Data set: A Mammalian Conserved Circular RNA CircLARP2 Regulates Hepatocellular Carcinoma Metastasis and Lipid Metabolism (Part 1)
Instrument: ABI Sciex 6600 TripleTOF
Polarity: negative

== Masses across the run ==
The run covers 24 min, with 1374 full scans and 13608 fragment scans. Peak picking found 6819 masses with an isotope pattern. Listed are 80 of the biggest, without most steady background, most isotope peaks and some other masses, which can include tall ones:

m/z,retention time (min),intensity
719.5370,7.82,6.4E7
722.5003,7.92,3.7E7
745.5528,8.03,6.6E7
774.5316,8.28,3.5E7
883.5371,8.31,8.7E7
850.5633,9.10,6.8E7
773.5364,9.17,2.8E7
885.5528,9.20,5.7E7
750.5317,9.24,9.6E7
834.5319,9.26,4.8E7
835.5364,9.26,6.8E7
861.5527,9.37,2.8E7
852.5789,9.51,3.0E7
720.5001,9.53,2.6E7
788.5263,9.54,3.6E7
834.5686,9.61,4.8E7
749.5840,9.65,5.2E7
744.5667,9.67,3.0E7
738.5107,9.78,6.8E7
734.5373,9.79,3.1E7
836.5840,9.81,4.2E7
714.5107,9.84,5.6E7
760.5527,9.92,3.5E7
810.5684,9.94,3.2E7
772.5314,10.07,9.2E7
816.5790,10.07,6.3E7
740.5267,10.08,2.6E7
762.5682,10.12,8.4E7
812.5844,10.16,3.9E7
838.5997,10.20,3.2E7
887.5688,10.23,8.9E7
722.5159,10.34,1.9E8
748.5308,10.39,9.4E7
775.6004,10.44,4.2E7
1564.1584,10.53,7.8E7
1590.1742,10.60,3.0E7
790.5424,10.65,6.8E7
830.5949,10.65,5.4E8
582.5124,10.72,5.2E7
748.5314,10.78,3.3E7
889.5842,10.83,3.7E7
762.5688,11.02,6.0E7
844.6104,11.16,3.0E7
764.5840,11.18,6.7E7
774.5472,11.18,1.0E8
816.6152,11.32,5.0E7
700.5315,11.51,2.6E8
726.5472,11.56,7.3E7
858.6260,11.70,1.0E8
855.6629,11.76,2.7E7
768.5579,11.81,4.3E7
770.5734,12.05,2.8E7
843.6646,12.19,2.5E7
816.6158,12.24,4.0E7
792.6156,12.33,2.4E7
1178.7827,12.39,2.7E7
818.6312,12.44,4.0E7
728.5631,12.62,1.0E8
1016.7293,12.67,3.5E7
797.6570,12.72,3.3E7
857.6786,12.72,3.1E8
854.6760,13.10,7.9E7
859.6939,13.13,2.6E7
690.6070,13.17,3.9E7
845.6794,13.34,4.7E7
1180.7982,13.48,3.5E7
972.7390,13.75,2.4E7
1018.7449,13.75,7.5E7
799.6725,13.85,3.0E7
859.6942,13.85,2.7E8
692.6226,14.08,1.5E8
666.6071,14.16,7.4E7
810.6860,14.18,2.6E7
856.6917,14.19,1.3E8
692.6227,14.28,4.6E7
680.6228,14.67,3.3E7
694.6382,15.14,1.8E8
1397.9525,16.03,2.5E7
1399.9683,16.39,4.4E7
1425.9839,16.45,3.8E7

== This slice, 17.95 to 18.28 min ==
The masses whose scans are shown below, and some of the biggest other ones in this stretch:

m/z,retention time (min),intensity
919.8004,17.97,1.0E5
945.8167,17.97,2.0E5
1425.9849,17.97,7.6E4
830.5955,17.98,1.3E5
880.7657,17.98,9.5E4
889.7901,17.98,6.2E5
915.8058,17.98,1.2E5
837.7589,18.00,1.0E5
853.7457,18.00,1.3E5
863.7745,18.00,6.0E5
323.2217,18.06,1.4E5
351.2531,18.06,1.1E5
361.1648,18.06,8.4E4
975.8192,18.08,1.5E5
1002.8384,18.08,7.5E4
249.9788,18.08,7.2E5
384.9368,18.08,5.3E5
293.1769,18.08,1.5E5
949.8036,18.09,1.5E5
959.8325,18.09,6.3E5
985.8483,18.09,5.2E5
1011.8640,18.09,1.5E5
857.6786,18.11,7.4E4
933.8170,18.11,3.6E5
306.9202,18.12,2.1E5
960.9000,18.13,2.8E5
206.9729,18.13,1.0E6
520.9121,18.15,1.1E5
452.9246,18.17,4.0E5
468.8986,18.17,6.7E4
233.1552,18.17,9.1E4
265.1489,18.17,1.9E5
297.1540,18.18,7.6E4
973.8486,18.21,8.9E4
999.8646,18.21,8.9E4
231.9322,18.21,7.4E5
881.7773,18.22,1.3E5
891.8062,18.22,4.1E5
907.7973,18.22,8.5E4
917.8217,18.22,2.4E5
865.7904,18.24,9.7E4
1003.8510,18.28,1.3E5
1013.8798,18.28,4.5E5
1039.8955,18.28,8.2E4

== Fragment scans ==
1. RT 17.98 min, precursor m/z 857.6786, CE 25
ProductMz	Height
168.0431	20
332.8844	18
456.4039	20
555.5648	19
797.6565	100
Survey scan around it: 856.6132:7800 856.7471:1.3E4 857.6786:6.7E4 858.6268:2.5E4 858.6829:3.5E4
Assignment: [M+HCOO]- of SM 42:2;O2, C47H93N2O6P (rule-based lipid annotation).
Assigned peaks: 168.0431 C4H11NO4P-; 797.6565 C46H90N2O6P-

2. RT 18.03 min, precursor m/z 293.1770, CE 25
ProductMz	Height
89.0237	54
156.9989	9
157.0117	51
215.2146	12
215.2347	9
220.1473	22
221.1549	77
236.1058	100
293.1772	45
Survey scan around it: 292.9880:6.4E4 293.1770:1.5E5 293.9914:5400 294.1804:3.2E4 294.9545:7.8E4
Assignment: Likely formula C17H26O4 ([M-H]-, ion C17H25O4-).
Assigned peaks: 220.1473 C14H20O2-•; 221.1549 C14H21O2-; 236.1058 C13H16O4-•; 293.1772 C17H25O4- (precursor)

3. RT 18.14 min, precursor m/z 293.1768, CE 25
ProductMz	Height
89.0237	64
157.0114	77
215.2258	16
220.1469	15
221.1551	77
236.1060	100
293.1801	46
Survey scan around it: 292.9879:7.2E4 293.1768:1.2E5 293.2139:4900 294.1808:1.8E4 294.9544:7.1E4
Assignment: Likely formula C17H26O4 ([M-H]-, ion C17H25O4-).
Assigned peaks: 220.1469 C14H20O2-•; 221.1551 C14H21O2-; 236.1060 C13H16O4-•; 293.1801 C17H25O4- (precursor)

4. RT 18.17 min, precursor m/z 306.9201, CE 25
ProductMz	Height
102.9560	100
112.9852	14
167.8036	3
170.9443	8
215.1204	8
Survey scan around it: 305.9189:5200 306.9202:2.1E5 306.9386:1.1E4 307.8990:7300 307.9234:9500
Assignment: Likely inorganic or metal-containing ion. A better scan would help confirm this.

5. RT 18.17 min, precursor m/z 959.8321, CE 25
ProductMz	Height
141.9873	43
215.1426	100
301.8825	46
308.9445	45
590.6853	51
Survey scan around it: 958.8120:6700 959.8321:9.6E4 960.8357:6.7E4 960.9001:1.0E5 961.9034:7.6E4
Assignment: Tentative composition C60H111O8-. Much of the strong signal is not assigned to this ion.

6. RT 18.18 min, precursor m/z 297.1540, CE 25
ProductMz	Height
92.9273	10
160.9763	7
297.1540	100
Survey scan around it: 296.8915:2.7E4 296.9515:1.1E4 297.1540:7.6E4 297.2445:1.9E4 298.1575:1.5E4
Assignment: Likely inorganic or metal-containing ion. A better scan would help confirm this.

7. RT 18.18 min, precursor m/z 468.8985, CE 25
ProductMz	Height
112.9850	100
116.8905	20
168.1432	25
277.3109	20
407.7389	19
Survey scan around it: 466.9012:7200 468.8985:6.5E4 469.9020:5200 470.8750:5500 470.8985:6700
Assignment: Likely inorganic or metal-containing ion.

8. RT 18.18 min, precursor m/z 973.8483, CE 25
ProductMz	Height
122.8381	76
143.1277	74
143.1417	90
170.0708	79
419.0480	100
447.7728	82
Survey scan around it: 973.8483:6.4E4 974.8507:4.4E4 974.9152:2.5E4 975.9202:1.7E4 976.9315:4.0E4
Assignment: Tentative composition C61H113O8-. Much of the strong signal is not assigned to this ion.

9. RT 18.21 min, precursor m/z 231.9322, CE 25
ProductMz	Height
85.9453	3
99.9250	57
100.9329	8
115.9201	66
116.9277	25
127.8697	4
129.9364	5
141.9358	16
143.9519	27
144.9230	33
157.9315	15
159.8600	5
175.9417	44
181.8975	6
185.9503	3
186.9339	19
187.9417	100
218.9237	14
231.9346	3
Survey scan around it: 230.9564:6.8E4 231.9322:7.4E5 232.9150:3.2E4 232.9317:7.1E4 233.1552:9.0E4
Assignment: Likely inorganic or metal-containing ion.

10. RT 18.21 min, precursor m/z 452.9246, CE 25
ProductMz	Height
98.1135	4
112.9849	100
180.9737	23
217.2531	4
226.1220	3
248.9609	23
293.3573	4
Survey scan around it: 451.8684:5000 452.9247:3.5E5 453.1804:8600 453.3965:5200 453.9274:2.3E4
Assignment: Likely inorganic or metal-containing ion.

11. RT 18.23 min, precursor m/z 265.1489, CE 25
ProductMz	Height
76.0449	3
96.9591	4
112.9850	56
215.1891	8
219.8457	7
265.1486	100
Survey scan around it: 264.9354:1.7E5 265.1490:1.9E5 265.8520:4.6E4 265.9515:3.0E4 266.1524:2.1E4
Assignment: Tentative composition C12H25O4S-.

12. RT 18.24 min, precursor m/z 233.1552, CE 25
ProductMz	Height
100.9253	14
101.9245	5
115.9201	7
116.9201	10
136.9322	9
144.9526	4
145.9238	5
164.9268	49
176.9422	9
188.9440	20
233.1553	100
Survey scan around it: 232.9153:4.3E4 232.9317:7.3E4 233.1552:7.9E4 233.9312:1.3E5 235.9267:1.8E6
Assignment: Likely inorganic or metal-containing ion. The spectrum may be mixed.

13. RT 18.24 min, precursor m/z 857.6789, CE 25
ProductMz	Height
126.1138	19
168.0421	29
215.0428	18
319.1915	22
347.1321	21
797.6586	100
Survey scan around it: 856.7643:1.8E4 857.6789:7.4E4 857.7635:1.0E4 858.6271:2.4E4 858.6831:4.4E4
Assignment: Lipid: SM 42:2;O2 (C47H93N2O6P, [M+HCOO]-).
Assigned peaks: 319.1915 C19H27O4-; 797.6586 C46H90N2O6P-

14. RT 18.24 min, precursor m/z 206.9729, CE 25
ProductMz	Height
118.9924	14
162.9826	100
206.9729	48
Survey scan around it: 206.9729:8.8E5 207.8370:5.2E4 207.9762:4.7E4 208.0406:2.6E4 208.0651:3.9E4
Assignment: Likely inorganic or metal-containing ion.

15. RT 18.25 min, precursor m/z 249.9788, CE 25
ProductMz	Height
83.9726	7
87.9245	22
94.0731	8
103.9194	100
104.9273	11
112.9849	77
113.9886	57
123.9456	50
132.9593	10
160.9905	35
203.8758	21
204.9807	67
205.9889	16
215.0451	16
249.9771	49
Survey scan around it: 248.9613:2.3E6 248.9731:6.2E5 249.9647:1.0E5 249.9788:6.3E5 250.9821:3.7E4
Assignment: Likely inorganic or metal-containing ion.

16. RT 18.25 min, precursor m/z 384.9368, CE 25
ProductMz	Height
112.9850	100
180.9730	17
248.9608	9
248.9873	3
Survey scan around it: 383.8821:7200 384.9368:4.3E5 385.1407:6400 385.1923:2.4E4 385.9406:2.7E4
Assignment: Reads as salt cluster ion (C6O6F9Na2-).

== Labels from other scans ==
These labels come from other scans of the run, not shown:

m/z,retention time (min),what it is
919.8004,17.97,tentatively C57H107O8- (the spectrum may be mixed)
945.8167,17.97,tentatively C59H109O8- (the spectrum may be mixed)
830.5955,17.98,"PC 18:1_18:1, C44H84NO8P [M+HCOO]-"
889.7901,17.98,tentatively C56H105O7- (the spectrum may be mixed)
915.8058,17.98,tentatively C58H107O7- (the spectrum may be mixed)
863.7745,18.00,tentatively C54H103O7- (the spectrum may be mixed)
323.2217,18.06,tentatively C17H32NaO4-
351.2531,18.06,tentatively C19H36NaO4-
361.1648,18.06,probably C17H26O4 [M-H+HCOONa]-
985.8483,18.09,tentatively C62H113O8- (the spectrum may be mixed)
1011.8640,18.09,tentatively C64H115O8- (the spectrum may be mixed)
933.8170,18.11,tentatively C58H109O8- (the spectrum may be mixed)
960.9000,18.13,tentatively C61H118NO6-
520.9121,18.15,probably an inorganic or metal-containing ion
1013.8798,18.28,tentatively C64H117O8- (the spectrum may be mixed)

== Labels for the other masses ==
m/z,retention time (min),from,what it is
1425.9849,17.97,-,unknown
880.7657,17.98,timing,probably [M+NO3]- of the molecule that gives 863.7745 (tentatively C53H102O5)
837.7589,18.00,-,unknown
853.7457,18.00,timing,probably [M+Cl]- of the molecule that gives 863.7745 (tentatively C53H102O5)
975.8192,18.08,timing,probably [M+Cl]- of the molecule that gives 985.8483 (tentatively C61H112O6)
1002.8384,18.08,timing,probably [M+NO3]- of the molecule that gives 985.8483 (tentatively C61H112O6)
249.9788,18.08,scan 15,probably an inorganic or metal-containing ion
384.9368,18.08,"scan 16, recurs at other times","probably a salt cluster ion (perhaps background, or a peak's tail)"
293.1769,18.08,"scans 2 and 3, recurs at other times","probably C17H26O4 [M-H]- (perhaps background, or a peak's tail)"
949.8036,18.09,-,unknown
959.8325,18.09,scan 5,tentatively C60H111O8- (the spectrum may be mixed)
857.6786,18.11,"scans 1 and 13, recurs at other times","SM 42:2;O2, C47H93N2O6P [M+HCOO]- (perhaps background, or a peak's tail)"
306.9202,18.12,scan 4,probably an inorganic or metal-containing ion
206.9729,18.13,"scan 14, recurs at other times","probably an inorganic or metal-containing ion (perhaps background, or a peak's tail)"
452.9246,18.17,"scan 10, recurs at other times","probably an inorganic or metal-containing ion (perhaps background, or a peak's tail)"
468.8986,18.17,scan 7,probably an inorganic or metal-containing ion
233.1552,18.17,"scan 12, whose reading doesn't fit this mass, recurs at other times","unknown (perhaps background, or a peak's tail)"
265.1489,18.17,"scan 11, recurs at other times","tentatively C12H25O4S- (perhaps background, or a peak's tail)"
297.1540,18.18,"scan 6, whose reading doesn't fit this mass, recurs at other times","unknown (perhaps background, or a peak's tail)"
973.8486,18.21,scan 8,tentatively C61H113O8- (the spectrum may be mixed)
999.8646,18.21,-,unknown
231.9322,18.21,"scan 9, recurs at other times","probably an inorganic or metal-containing ion (perhaps background, or a peak's tail)"
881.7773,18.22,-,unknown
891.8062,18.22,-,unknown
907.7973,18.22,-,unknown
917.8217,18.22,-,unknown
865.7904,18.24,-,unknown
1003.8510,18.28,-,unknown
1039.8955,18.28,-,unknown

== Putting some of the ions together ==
- At 18.00 min, 3 masses probably come from one molecule, C53H102O5: 863.7745 [M+HCOO]-, 853.7457 [M+Cl]- and 880.7657 [M+NO3]-.
- At 18.09 min, 3 masses probably come from one molecule, C61H112O6: 985.8483 [M+HCOO]-, 975.8192 [M+Cl]- and 1002.8384 [M+NO3]-.